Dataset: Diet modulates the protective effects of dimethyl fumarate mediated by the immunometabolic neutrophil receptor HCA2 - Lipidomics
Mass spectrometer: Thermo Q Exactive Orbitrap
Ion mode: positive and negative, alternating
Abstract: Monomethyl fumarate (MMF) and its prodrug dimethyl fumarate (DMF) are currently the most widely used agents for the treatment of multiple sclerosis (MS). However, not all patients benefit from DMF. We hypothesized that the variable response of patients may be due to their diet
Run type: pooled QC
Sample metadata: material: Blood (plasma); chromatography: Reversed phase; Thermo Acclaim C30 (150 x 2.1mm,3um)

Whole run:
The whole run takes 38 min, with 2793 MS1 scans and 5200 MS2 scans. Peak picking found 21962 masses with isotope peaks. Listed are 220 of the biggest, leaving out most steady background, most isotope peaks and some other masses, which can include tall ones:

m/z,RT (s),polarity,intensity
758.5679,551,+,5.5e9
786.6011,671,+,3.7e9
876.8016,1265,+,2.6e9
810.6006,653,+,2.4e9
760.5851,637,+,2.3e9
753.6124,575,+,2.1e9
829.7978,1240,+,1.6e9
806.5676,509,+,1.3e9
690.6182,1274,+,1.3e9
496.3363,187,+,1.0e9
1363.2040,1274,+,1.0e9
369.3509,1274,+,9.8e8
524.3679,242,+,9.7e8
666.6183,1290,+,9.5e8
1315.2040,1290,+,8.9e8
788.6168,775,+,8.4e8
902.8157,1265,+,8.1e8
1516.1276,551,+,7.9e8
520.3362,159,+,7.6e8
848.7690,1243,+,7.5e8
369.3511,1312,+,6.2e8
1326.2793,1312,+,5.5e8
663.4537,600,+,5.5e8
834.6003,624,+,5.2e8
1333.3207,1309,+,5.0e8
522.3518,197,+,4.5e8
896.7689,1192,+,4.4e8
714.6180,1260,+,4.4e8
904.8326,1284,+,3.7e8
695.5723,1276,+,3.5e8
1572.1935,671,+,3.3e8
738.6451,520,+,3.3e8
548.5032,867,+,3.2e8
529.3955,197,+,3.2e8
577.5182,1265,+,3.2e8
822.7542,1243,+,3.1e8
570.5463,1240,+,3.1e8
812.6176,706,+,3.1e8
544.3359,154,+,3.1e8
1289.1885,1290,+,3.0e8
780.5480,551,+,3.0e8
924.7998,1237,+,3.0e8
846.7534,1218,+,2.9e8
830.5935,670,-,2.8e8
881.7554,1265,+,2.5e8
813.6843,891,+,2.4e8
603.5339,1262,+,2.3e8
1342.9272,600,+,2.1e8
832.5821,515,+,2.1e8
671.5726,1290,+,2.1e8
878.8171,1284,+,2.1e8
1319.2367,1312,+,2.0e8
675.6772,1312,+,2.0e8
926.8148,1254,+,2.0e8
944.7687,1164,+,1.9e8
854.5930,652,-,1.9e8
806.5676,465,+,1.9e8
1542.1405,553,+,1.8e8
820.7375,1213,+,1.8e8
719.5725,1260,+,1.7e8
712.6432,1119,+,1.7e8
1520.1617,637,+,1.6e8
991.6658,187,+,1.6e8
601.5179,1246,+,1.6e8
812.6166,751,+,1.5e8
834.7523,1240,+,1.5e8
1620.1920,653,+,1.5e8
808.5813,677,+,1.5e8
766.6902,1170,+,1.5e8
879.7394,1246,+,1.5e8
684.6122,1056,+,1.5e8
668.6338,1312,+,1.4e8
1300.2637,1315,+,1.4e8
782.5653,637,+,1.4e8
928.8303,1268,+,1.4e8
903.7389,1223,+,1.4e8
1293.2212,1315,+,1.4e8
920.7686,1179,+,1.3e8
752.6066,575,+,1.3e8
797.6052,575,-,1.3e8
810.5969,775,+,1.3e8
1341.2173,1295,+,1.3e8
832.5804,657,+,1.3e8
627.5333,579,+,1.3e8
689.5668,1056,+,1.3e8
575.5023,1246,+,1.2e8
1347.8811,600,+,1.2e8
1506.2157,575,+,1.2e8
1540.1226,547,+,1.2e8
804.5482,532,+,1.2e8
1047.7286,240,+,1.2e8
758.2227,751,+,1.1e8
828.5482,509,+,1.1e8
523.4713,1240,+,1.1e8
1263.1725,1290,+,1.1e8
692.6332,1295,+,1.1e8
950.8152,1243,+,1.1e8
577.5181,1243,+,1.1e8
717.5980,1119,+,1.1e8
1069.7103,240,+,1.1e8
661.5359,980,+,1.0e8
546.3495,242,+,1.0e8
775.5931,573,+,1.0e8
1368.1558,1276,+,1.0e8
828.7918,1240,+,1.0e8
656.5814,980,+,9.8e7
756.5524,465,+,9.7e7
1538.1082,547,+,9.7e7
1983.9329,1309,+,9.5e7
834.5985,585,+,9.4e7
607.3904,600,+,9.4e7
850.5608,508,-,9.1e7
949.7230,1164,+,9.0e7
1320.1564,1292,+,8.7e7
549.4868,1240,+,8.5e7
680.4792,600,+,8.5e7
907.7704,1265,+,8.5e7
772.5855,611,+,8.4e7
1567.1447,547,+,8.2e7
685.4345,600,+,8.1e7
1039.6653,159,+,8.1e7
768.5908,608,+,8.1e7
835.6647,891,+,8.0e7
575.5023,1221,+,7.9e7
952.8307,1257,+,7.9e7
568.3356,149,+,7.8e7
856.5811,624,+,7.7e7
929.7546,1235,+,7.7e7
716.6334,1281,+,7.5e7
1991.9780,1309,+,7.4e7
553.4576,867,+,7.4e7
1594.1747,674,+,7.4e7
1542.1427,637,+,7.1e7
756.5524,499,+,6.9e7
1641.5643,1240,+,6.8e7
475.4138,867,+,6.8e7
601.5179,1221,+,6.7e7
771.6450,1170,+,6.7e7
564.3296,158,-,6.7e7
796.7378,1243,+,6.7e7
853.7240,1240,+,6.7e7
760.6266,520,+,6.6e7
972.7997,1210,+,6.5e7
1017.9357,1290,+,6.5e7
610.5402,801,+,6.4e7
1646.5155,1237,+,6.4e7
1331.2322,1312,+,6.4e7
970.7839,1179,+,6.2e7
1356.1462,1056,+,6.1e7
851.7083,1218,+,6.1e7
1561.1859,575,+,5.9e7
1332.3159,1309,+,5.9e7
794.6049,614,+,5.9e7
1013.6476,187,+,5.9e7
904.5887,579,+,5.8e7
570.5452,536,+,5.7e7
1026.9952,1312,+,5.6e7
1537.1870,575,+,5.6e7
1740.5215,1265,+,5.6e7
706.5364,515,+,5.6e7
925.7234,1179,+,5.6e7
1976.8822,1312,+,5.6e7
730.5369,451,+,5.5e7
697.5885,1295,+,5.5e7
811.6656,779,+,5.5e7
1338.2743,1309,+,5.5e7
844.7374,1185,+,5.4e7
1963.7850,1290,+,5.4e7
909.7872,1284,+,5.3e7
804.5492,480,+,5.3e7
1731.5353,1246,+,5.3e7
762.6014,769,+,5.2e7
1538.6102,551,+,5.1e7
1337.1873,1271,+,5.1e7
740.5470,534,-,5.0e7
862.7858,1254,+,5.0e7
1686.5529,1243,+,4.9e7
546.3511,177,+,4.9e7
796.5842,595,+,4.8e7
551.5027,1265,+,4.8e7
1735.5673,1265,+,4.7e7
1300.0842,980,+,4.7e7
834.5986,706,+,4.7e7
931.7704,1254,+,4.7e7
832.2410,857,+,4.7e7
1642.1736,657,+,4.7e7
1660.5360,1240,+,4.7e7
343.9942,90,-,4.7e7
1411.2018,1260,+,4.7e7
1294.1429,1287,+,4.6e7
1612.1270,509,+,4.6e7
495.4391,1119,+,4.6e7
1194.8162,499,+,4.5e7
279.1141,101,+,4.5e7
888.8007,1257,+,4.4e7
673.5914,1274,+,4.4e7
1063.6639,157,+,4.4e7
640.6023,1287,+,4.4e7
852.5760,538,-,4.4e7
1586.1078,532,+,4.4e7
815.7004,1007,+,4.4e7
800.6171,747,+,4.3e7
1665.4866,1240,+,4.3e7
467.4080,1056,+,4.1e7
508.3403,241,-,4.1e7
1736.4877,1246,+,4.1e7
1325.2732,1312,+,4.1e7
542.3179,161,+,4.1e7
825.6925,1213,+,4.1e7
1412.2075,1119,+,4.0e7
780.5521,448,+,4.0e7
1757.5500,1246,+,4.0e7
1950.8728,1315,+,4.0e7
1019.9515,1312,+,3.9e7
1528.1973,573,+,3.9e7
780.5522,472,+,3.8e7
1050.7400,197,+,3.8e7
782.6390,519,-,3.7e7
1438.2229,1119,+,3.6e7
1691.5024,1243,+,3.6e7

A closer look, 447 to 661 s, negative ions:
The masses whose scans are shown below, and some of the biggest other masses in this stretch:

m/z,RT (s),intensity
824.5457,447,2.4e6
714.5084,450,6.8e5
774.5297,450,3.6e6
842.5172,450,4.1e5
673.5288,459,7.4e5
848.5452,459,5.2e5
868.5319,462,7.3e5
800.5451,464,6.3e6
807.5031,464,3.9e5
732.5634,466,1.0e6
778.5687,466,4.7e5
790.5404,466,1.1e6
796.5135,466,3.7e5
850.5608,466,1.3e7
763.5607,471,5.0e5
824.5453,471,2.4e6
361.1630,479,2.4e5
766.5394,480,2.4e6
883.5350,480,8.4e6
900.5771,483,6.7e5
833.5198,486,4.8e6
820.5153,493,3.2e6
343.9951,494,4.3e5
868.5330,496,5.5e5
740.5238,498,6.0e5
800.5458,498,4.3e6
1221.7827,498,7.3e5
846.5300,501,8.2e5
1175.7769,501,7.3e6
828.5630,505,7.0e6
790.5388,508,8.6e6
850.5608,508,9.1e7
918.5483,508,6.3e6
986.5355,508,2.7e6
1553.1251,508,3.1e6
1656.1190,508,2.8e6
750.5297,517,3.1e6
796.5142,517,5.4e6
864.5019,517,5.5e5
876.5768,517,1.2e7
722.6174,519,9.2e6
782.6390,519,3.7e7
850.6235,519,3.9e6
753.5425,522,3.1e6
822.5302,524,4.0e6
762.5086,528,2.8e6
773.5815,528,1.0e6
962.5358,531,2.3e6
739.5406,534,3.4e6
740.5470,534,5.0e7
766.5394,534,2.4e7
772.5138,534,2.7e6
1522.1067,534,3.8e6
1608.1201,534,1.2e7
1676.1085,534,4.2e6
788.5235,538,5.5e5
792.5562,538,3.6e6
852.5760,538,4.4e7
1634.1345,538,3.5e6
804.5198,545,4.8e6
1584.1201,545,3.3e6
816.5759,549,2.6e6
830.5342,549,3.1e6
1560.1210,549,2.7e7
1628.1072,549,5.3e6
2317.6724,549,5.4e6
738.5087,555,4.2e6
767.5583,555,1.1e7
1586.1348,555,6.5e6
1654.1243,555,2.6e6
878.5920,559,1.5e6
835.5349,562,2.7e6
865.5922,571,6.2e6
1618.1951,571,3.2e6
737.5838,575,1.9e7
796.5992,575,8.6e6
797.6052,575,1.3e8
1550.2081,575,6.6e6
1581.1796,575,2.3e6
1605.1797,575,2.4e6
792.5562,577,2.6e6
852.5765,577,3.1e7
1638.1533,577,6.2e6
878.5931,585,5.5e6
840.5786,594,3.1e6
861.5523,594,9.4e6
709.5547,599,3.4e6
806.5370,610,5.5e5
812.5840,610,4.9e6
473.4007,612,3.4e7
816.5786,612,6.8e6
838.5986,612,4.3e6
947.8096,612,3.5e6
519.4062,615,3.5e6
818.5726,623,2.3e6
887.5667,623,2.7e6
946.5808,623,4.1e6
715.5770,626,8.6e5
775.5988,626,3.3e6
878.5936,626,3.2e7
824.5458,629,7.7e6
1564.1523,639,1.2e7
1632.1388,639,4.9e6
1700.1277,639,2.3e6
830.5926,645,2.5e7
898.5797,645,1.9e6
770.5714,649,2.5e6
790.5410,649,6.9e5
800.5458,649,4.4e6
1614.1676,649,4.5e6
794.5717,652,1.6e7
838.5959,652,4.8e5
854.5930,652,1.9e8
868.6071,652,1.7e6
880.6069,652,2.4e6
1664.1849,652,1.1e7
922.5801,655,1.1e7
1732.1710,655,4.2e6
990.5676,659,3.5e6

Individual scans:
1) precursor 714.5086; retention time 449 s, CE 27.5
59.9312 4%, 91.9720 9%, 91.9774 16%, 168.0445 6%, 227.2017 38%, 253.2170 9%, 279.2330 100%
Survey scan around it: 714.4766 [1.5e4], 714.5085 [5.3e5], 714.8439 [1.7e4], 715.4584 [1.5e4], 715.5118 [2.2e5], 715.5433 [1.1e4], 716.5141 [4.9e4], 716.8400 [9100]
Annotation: Peaks explained: 279.2330 C18H31O2-, 227.2017 C14H27O2-. Ion C39H73NO8P-, likely [M-H]- of C39H74NO8P; structure open. Confidence 0.97. Class: Glycerophospholipids.
Candidates for C39H74NO8P [M-H]-, with the chance of each: 0.26 CCCCCC=CCC=CCCCCCCCC(=O)OC(COC(=O)CCCCCCCCCCCCC)COP(=O)(O)OCCN(C)C; 0.22 CCCCCC=CCC=CCCCCCCCC(=O)OCC(COP(=O)(O)OCCN(C)C)OC(=O)CCCCCCCCCCCCC; 0.52 not listed

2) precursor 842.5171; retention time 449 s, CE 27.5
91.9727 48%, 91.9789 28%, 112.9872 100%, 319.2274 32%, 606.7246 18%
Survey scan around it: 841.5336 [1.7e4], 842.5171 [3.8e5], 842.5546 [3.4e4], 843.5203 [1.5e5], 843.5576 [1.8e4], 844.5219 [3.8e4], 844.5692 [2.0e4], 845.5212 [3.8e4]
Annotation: Composition C42H78NNaO12P-; not identified further. This ion alone may not settle the call.

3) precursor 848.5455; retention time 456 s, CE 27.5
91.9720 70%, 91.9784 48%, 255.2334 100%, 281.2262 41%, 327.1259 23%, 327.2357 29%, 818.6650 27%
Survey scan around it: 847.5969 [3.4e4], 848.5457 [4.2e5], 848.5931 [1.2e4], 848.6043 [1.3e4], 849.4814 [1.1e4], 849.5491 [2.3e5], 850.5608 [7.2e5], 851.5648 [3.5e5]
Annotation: Best ion formula, uncertain: C47H79NO10P-. Confidence 0.61.

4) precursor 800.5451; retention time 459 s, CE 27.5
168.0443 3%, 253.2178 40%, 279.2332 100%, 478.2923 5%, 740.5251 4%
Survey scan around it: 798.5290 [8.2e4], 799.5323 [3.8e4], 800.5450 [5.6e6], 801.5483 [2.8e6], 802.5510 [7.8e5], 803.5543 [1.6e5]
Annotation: PC 16:1_18:2, C42H78NO8P, [M+HCOO]-; phosphatidylcholine by its class-specific fragments. Double-bond positions are not determined.

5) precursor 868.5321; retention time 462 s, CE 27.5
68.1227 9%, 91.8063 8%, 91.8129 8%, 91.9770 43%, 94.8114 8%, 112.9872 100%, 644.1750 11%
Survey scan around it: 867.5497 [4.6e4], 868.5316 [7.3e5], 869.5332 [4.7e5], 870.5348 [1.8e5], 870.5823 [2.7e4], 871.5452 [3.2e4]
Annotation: Comes out with scan 4, and the two masses fit one molecule, C42H78NO8P, as [M+HCOO]- there and [M+HCOO+HCOONa]- here. So this ion is probably C44H80NNaO12P-.

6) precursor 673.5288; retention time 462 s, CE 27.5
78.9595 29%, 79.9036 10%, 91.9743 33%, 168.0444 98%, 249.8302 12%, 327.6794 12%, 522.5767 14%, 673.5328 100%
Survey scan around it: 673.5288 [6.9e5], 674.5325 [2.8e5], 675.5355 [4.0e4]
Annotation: Ion C37H74N2O6P-, likely [M-H]- of C37H75N2O6P; structure open. Confidence 0.81.

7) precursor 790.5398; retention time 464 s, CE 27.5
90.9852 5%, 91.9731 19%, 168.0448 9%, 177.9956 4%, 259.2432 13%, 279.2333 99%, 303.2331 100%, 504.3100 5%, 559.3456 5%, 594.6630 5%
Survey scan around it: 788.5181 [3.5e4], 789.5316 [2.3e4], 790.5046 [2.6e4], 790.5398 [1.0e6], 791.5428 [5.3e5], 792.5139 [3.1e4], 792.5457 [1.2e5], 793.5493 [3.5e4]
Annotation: Assigned product ions: 504.3100 C25H47NO7P-, 303.2331 C20H31O2-, 279.2333 C18H31O2-, 259.2432 C19H31-. Ion C45H77NO8P-, likely [M-H]- of C45H78NO8P; structure open. Confidence 0.96. Class: Glycerophospholipids.

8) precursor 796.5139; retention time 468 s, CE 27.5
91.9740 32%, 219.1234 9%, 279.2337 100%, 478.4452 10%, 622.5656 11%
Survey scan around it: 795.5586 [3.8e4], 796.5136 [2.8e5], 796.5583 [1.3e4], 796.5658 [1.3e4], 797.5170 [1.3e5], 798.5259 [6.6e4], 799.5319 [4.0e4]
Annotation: Tentatively the lipid PE 38:5;O2 (C43H76NO10P, [M-H]-). Confidence 0.53.

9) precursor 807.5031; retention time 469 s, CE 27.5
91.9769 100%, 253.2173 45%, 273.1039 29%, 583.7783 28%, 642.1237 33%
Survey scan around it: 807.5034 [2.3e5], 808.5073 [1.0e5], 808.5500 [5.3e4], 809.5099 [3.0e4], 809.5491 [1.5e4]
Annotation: Best ion formula, uncertain: C41H76O13P-. Some main peaks are unassigned, so the spectrum may be mixed.

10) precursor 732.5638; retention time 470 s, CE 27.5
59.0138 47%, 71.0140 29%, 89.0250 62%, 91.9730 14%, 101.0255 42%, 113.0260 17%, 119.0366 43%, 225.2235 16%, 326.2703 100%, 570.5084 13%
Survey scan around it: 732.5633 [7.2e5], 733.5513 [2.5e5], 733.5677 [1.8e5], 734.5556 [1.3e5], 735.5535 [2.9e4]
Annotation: Fragment formulas: 326.2703 C19H36NO3-, 101.0255 C4H5O3-, 89.0250 C3H5O3-, 59.0138 C2H3O2-. Probably HexCer 34:0;O4, C40H79NO10, as [M-H]-. Confidence 0.90.

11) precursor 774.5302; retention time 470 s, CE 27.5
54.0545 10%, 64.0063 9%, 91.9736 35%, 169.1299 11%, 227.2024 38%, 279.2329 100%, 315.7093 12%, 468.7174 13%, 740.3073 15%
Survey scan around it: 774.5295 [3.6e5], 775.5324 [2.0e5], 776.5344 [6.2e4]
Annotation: Probably PC 32:2, C40H76NO8P, as [M+HCOO]-. Confidence 0.81.

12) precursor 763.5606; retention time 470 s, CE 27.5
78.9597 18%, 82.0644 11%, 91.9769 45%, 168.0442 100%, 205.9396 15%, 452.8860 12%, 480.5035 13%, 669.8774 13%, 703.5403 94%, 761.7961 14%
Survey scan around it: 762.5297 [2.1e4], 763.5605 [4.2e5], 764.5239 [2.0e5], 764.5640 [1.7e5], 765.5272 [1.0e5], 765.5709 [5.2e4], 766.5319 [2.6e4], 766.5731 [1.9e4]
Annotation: Precursor loses C2H4O2 to 703.5403. Peaks explained: 703.5403 C38H76N2O7P-, 168.0442 C4H11NO4P-, 78.9597 O3P-. Tentatively the lipid PE-Cer 36:1;O3 (C38H77N2O7P, [M+CH3COO]-). Confidence 0.55.

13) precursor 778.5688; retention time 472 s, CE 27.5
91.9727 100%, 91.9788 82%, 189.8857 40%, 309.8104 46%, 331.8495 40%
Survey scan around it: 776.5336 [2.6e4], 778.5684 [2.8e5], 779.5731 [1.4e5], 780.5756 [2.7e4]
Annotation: Comes out with scan 10, and together they fit one molecule, C40H79NO10, as [M-H]- there and [M+HCOO]- here. That would make the ion C41H80NO12-.

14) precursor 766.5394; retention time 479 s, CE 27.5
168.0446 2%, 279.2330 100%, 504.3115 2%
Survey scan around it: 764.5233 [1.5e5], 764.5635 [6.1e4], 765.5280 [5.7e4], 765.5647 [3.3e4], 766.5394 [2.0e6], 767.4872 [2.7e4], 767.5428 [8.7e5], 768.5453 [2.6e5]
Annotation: Ion C43H77NO8P-, likely [M-H]- of C43H78NO8P; structure open. Confidence 0.99. Class: Glycerophospholipids.
Candidates, with the chance of each: 0.20 CCCCCC=CCC=CCCCCCCCC(=O)OCC(COP(=O)(O)OCCN(C)C)OC(=O)CCCCCCCC=CCC=CCCCCC as [M-H]-; 0.04 CCCCCC=CCC=CCCCCCCCC(=O)OCC(OC(=O)CCCCCCCC=CCC=CCCCCC)OP(=O)(O)OCC[N+](C)(C)C as [M-H]-; 0.76 not listed

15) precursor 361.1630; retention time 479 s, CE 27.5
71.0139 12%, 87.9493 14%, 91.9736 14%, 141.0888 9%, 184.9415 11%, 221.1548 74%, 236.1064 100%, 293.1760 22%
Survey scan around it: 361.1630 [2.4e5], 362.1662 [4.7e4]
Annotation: Ion C18H26NaO6-, likely [M-H+HCOONa]- of C17H26O4; structure open. This ion alone may not settle the call. Confidence 0.83.

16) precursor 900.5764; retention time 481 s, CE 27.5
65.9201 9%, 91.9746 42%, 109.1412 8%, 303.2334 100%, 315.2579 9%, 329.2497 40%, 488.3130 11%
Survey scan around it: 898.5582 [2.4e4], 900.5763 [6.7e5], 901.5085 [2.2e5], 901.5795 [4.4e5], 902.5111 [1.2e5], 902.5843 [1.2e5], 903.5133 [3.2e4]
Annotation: Assigned product ions: 329.2497 C22H33O2-, 303.2334 C20H31O2-. Ion C51H83NO10P-, likely [M+HCOO]- of C50H82NO8P; structure open. Confidence 0.81. Class: Glycerophospholipids.

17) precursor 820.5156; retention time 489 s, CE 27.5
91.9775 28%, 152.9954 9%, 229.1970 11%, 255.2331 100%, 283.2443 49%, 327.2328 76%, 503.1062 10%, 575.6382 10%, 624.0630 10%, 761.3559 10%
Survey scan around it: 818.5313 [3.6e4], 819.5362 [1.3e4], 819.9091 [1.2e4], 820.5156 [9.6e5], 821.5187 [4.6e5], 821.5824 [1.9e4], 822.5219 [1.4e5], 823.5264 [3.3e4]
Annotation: Ion C45H75NO10P-, likely [M-H]- of C45H76NO10P; structure open. Confidence 0.74. Class: Glycerophospholipids.

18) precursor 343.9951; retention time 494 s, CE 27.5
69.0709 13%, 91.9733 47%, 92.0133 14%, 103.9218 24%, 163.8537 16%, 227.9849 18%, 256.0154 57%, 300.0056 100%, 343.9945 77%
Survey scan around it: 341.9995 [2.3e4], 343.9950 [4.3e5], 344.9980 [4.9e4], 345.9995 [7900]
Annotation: Precursor loses CO2 to 300.0056. Formula candidates: C7H11N3O9PS-, score 0.12.

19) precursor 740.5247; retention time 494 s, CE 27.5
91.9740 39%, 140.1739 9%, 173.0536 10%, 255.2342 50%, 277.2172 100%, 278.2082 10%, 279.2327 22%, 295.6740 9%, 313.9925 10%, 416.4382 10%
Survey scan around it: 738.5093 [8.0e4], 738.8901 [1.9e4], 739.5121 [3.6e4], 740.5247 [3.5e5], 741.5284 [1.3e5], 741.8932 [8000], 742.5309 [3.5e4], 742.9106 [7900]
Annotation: Ion C41H75NO8P-, likely [M-H]- of C41H76NO8P; structure open. Confidence 0.97. Class: Glycerophospholipids.
Candidates for C41H76NO8P [M-H]-, with the chance of each: 0.18 CCC=CCC=CCC=CCCCCCCCC(=O)OCC(COP(=O)(O)OCCN(C)C)OC(=O)CCCCCCCCCCCCCCC; 0.08 CCC=CCC=CCC=CCCCCCCCC(=O)OC(COC(=O)CCCCCCCCCCCCCCC)COP(=O)(O)OCCN(C)C; 0.74 not listed

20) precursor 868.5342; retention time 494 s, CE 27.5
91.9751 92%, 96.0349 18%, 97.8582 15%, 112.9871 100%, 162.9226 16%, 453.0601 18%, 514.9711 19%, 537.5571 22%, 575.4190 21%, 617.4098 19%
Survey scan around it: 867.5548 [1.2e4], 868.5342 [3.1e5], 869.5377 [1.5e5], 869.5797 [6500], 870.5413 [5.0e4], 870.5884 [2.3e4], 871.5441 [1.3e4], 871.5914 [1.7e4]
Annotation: Best ion formula, uncertain: C46H79NO12P-. Confidence 0.66.

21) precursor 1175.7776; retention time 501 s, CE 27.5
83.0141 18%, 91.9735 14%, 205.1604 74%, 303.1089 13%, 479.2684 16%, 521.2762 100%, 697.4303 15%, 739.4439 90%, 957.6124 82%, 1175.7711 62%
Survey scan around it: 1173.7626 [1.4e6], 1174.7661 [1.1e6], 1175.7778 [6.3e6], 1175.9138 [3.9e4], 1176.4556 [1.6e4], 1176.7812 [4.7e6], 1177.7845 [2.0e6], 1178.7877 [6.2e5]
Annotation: Level 3: C73H108O12 | [M-H]- | Antioxidant 1010 or isomer | CC(C)(C)c1cc(CCC(=O)OCC(COC(=O)CCc2cc(C(C)(C)C)c(O)c(C(C)(C)C)c2)(COC(=O)CCc2cc(C(C)(C)C)c(O)c(C(C)(C)C)c2)COC(=O)CCc2cc(C(C)(C)C)c(O)c(C(C)(C)C)c2)cc(C(C)(C)C)c1O. Compound class: Organic acids and derivatives > Carboxylic acids and derivatives.

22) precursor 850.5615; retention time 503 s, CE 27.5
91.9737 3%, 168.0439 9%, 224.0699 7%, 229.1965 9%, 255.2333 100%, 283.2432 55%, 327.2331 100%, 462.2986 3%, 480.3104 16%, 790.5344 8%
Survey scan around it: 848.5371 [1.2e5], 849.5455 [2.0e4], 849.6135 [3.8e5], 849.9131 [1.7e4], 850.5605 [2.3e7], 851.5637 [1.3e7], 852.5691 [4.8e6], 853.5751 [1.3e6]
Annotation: phosphatidylcholine; PC 16:0_22:6; C46H80NO8P; [M+HCOO]-.

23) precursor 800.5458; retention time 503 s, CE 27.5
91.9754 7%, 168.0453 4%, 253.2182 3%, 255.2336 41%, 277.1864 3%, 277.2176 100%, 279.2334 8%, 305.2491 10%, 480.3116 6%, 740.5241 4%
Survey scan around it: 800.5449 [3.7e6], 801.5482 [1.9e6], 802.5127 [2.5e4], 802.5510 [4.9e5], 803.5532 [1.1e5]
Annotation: Fragment formulas: 305.2491 C20H33O2-, 279.2334 C18H31O2-, 277.2176 C18H29O2-, 255.2336 C16H31O2-. Lipid: PC 16:0_18:3 (C42H78NO8P, [M+HCOO]-).

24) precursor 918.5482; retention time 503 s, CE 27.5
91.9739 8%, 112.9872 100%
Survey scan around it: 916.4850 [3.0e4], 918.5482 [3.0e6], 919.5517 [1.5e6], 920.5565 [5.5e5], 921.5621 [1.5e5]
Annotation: Elutes with scan 22, and the two masses fit one molecule, C46H80NO8P, as [M+HCOO]- there and [M+HCOO+HCOONa]- here. That would make the ion C48H82NNaO12P-.

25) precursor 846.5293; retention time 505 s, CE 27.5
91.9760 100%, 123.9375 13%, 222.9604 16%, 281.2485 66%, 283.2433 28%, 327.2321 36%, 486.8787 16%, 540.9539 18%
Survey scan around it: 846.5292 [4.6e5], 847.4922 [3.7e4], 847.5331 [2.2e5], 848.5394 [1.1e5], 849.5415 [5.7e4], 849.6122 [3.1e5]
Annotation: Probably PC 38:8, C46H76NO8P, as [M+HCOO]-. Confidence 0.77.

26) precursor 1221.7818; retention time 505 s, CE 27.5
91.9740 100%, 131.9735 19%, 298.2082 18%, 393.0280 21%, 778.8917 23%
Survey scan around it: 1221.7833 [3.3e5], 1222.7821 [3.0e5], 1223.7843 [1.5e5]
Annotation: Elutes with scan 21, and the two masses fit one molecule, C73H108O12, as [M-H]- there and [M+HCOO]- here. So this ion is probably C74H109O14-.

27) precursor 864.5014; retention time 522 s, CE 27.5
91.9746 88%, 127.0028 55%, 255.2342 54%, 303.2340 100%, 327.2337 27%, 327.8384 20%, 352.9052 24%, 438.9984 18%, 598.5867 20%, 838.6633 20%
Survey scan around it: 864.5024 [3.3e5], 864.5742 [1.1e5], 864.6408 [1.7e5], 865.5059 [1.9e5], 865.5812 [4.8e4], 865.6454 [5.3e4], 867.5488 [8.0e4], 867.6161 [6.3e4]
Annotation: Probably PS 37:4, C43H76NO10P, as [M-H+HCOONa]-. This ion alone may not settle the call. Confidence 0.83.

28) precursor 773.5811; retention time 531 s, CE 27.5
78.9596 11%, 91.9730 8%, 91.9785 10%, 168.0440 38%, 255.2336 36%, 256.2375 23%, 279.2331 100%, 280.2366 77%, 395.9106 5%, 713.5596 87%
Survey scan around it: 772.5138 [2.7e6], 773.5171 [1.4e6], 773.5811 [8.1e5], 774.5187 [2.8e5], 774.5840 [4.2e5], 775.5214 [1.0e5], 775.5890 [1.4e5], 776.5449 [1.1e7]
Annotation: [M+HCOO]- of SM 36:2;O2, C41H81N2O6P. Confidence 0.96.

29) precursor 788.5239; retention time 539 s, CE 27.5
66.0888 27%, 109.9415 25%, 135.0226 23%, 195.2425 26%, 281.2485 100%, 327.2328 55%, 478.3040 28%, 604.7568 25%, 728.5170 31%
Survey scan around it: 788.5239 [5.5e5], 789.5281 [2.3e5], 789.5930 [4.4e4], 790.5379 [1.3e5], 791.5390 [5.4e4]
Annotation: Probably PE 40:7, C45H76NO8P, as [M-H]-. Confidence 0.88.

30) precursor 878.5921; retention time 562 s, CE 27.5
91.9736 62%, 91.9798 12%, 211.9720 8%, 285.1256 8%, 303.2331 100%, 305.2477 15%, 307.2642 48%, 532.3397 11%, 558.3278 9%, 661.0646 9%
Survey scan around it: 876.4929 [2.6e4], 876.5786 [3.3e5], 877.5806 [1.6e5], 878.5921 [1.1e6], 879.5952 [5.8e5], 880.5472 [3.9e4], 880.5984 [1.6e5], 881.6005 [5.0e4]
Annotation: Composition C49H85NO10P-; not identified further. Confidence 0.99. Class: Glycerophospholipids.

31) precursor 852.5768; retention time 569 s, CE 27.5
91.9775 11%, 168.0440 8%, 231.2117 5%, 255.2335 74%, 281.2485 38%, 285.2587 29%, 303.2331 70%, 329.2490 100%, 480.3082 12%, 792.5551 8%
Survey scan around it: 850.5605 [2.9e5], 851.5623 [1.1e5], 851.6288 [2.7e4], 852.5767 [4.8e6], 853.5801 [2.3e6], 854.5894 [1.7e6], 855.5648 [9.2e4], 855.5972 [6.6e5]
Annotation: PC 38:5, C46H82NO8P, [M+HCOO]-; phosphatidylcholine by its class-specific fragments.

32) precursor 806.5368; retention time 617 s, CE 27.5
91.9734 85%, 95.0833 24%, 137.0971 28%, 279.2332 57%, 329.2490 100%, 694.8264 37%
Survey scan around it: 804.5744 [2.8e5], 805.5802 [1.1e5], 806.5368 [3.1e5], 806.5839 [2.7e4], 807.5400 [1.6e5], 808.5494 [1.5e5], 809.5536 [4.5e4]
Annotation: Best ion formula, uncertain: C45H77NO9P-. Confidence 0.61.
Candidates for C45H78NO9P [M-H]-, with the chance of each: 0.05 CCCCCC=CCC=CCC=CCC=CCC=CCCC(=O)OCC(COP(=O)(O)OCCNC(=O)CCCCC)OC(=O)CCCCCCCCCCC; 0.05 CCCCCC=CCC=CCC=CCC=CCC=CCCC(=O)OCC(COP(=O)(O)OCCNC(=O)CCCCCCCCC)OC(=O)CCCCCCC; 0.05 CCCCCC=CCC=CCC=CCC=CCC=CCCC(=O)OCC(COP(=O)(O)OCCNC(=O)CCCCCCC)OC(=O)CCCCCCCCC; 0.85 not listed

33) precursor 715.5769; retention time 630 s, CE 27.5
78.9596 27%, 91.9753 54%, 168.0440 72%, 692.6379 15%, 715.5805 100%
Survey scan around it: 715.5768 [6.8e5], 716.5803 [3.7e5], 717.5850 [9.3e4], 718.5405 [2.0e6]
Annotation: Probably SM 35:1;O2, C40H81N2O6P, as [M-H]-. Confidence 0.88.

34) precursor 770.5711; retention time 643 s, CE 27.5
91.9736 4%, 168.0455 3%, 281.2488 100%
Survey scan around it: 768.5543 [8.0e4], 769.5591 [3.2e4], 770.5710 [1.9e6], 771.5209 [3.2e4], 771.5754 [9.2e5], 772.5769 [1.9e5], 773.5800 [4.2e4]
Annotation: Ion C43H81NO8P-, likely [M-H]- of C43H82NO8P; structure open. Confidence 0.85. Class: Glycerophospholipids.
Candidates for C43H82NO8P [M-H]-, with the chance of each: 0.11 PE-NMe2(18:1(11Z)/18:1(9Z)), CCCCCCC=CCCCCCCCCCC(=O)OCC(COP(=O)(O)OCCN(C)C)OC(=O)CCCCCCCC=CCCCCCCCC; 0.89 not listed

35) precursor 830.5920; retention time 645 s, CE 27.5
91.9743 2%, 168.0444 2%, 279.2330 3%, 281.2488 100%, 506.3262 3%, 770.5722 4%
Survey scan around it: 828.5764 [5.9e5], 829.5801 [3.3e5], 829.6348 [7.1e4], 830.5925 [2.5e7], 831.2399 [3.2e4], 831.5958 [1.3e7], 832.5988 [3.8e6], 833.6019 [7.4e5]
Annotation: Level 3: PC 18:1_18:1 | C44H84NO8P | [M+HCOO]-. Chain lengths come from the fragments; sn-positions and double-bond positions are open.

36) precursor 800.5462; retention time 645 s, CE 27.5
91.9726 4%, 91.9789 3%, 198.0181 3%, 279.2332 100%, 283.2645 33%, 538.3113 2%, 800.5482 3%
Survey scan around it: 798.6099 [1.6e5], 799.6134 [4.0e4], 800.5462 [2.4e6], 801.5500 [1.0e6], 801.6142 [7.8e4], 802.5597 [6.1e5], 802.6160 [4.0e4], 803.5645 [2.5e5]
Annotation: Peaks explained: 283.2645 C18H35O2-, 279.2332 C18H31O2-. Probably PS 37:2, C43H80NO10P, as [M-H]-. Confidence 0.81.

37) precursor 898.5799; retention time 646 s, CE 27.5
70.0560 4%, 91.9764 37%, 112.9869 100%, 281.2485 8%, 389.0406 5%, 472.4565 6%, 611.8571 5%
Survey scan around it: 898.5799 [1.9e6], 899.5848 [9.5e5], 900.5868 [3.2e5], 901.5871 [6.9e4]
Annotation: Appears at about the same time as scan 35, and the two masses fit one molecule, C44H84NO8P, as [M+HCOO]- there and [M+HCOO+HCOONa]- here. Going by this scan only: Best ion formula, uncertain: C48H85NO12P-. This ion alone may not settle the call.

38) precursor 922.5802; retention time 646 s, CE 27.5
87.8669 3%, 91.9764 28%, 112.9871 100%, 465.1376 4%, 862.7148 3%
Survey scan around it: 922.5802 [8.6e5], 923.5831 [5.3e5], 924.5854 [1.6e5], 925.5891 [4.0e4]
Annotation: Best ion formula, uncertain: C50H85NO12P-.

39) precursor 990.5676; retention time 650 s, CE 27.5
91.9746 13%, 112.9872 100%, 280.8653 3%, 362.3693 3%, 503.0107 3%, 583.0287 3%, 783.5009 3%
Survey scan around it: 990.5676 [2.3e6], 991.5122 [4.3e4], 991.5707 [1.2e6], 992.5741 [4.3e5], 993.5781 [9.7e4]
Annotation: Best ion formula, uncertain: C51H86NNaO14P-. This ion alone may not settle the call.

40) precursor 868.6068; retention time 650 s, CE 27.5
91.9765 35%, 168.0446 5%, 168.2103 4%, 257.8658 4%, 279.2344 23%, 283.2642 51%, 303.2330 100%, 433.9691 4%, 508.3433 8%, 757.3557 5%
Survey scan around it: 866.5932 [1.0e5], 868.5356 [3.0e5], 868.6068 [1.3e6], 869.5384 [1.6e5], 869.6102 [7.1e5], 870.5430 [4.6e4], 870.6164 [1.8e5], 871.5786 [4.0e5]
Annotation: Ion C48H87NO10P-, likely [M+HCOO]- of C47H86NO8P; structure open. Confidence 0.89.

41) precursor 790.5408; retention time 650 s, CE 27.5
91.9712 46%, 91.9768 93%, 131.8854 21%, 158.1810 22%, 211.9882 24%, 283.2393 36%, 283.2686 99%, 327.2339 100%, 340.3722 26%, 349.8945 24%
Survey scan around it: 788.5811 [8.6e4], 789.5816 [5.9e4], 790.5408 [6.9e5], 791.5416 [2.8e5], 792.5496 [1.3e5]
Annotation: Ion C45H77NO8P-, likely [M-H]- of C45H78NO8P; structure open. Some main peaks are unassigned, so the spectrum may be mixed.

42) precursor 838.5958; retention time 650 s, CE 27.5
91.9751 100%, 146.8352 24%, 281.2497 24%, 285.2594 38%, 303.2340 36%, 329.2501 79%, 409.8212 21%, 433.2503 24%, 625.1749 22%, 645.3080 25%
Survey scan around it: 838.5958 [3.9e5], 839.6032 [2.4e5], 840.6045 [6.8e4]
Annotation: Assigned ions: 433.2503 C25H38O4P-, 329.2501 C22H33O2-, 303.2340 C20H31O2-, 285.2594 C21H33-. Probably PC O-38:5, C46H84NO7P, as [M+HCOO]-. Confidence 0.73.

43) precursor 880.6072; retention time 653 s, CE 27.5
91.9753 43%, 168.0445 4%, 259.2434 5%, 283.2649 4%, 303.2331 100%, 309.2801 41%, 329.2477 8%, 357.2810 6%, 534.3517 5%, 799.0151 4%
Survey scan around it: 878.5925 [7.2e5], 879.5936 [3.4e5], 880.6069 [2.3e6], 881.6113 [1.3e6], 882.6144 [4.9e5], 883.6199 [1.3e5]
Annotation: Ion C49H87NO10P-, likely [M+HCOO]- of C48H86NO8P; structure open. Confidence 0.95.

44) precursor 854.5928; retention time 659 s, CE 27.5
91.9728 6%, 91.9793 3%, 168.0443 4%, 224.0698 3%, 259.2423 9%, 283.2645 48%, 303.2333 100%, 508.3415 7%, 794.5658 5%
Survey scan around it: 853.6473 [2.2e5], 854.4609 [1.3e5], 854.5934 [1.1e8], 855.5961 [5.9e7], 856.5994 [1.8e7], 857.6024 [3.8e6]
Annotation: Fragments: 508.3415 C25H51NO7P-, 303.2333 C20H31O2-, 283.2645 C18H35O2-, 259.2423 C19H31-. phosphatidylcholine; PC 18:0_20:4; C46H84NO8P; [M+HCOO]-.

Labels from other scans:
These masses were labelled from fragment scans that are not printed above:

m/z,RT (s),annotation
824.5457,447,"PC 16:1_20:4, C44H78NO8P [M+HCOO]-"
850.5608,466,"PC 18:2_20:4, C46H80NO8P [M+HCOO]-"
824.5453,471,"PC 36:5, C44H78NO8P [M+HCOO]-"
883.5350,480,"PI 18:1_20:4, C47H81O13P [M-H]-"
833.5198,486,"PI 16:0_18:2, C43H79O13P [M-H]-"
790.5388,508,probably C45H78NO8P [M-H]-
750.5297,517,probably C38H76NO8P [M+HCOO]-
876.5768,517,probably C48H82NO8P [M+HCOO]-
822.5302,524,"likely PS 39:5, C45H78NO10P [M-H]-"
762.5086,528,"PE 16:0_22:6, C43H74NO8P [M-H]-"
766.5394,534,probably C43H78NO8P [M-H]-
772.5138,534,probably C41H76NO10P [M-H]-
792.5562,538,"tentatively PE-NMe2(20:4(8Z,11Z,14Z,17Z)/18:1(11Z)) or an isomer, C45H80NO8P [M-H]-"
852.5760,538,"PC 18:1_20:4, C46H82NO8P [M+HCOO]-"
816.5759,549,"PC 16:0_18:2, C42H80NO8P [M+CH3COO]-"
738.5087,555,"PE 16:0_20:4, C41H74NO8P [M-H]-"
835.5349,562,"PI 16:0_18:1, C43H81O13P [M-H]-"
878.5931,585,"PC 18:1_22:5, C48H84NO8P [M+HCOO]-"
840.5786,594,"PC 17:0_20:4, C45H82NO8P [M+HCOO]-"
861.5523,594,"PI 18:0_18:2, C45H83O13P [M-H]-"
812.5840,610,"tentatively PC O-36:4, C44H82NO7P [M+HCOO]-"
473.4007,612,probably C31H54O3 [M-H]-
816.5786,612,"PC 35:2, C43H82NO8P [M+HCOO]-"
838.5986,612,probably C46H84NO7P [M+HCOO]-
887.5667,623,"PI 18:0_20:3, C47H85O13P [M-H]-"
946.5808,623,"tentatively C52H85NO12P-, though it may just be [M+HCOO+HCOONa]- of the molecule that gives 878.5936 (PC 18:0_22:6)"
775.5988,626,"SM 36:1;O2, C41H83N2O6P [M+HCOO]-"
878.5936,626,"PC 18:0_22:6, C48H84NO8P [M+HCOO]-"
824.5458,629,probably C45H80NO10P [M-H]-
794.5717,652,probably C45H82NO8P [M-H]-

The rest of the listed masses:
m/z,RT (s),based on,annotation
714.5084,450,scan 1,probably C39H74NO8P [M-H]-
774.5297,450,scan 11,"likely PC 32:2, C40H76NO8P [M+HCOO]-"
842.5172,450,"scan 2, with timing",probably [M+HCOO+HCOONa]- of the molecule that gives 774.5297 (likely PC 32:2)
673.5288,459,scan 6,probably C37H75N2O6P [M-H]-
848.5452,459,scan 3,tentatively C47H79NO10P-
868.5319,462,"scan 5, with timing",probably [M+HCOO+HCOONa]- of the molecule that gives 800.5451 (PC 16:1_18:2)
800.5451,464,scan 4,"PC 16:1_18:2, C42H78NO8P [M+HCOO]-"
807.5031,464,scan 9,tentatively C41H76O13P- (the spectrum may be mixed)
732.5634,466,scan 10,"likely HexCer 34:0;O4, C40H79NO10 [M-H]-"
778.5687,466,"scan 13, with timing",probably [M+HCOO]- of the molecule that gives 732.5634 (likely HexCer 34:0;O4)
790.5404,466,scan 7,probably C45H78NO8P [M-H]-
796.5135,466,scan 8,"tentatively PE 38:5;O2, C43H76NO10P [M-H]-"
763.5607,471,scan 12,"tentatively PE-Cer 36:1;O3, C38H77N2O7P [M+CH3COO]-"
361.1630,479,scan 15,probably C17H26O4 [M-H+HCOONa]-
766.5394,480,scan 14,probably C43H78NO8P [M-H]-
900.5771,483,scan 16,probably C50H82NO8P [M+HCOO]-
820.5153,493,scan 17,probably C45H76NO10P [M-H]-
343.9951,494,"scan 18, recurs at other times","unknown (perhaps background, or a peak's tail)"
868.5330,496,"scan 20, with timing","tentatively C46H79NO12P-, though it may just be [M+HCOO+HCOONa]- of the molecule that gives 800.5458 (PC 16:0_18:3)"
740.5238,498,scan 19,probably C41H76NO8P [M-H]-
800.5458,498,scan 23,"PC 16:0_18:3, C42H78NO8P [M+HCOO]-"
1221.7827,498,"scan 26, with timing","probably [M+HCOO]- of the molecule that gives 1175.7769 (tentatively Antioxidant 1010 or an isomer), usually a lab contaminant"
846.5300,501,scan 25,"likely PC 38:8, C46H76NO8P [M+HCOO]-"
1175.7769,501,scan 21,"tentatively Antioxidant 1010 or an isomer, C73H108O12 [M-H]-, usually a lab contaminant"
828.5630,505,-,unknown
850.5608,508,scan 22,"PC 16:0_22:6, C46H80NO8P [M+HCOO]-"
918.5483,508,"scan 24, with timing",probably [M+HCOO+HCOONa]- of the molecule that gives 850.5608 (PC 16:0_22:6)
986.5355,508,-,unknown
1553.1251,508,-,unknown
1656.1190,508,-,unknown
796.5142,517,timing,probably [M-H]- of the molecule that gives 864.5019 (likely PS 37:4)
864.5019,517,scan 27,"likely PS 37:4, C43H76NO10P [M-H+HCOONa]-"
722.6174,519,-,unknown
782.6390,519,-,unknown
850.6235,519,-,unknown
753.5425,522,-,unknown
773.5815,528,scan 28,"SM 36:2;O2, C41H81N2O6P [M+HCOO]-"
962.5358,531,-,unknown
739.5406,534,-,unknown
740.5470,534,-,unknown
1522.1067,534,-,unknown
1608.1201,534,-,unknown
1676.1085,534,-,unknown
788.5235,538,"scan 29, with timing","likely PE 40:7, C45H76NO8P [M-H]-, though it may just be [M+Na-2H]- of the molecule that gives 766.5394 (C43H78NO8P)"
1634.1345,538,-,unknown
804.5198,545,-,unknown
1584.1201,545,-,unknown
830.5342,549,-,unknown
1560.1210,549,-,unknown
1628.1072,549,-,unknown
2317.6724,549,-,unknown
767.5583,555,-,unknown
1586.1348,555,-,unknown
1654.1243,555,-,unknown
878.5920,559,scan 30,C49H85NO10P-
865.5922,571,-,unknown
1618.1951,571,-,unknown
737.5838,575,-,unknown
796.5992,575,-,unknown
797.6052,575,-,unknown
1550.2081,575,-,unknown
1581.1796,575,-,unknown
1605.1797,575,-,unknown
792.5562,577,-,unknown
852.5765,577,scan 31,"PC 38:5, C46H82NO8P [M+HCOO]-"
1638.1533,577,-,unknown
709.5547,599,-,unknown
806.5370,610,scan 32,tentatively C45H77NO9P-
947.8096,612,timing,probably [2M-H]- of the molecule that gives 473.4007 (C31H54O3)
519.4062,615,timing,probably [M+HCOO]- of the molecule that gives 473.4007 (C31H54O3)
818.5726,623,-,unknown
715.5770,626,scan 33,"likely SM 35:1;O2, C40H81N2O6P [M-H]-"
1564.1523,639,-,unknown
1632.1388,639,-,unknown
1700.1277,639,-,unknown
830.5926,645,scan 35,"PC 18:1_18:1, C44H84NO8P [M+HCOO]-"
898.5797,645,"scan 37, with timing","tentatively C48H85NO12P-, though it may just be [M+HCOO+HCOONa]- of the molecule that gives 830.5926 (PC 18:1_18:1)"
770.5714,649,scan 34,probably C43H82NO8P [M-H]-
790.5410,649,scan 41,probably C45H78NO8P [M-H]- (the spectrum may be mixed)
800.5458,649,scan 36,"likely PS 37:2, C43H80NO10P [M-H]-"
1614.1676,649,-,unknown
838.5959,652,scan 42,"likely PC O-38:5, C46H84NO7P [M+HCOO]-"
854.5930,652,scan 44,"PC 18:0_20:4, C46H84NO8P [M+HCOO]-"
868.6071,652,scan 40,probably C47H86NO8P [M+HCOO]-
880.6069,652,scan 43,probably C48H86NO8P [M+HCOO]-
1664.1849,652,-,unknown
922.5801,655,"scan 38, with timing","tentatively C50H85NO12P-, though it may just be [M+HCOO+HCOONa]- of the molecule that gives 854.5930 (PC 18:0_20:4)"
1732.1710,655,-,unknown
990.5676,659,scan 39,tentatively C51H86NNaO14P-

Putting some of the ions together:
- At 450 s, 2 masses probably come from one molecule, likely PC 32:2 (C40H76NO8P): 774.5297 [M+HCOO]- and 842.5172 [M+HCOO+HCOONa]-.
- At 464 s, 2 masses probably come from one molecule, PC 16:1_18:2 (C42H78NO8P): 800.5451 [M+HCOO]- and 868.5319 [M+HCOO+HCOONa]-.
- At 466 s, 2 masses probably come from one molecule, likely HexCer 34:0;O4 (C40H79NO10): 732.5634 [M-H]- and 778.5687 [M+HCOO]-.
- At 501 s, 2 masses probably come from one molecule, tentatively Antioxidant 1010 or an isomer (C73H108O12), usually a lab contaminant: 1175.7769 [M-H]- and 1221.7827 [M+HCOO]-.
- At 508 s, 2 masses probably come from one molecule, PC 16:0_22:6 (C46H80NO8P): 850.5608 [M+HCOO]- and 918.5483 [M+HCOO+HCOONa]-.
- At 517 s, 2 masses probably come from one molecule, likely PS 37:4 (C43H76NO10P): 864.5019 [M-H+HCOONa]- and 796.5142 [M-H]-.
- At 612 s, 3 masses probably come from one molecule, C31H54O3: 473.4007 [M-H]-, 519.4062 [M+HCOO]- and 947.8096 [2M-H]-.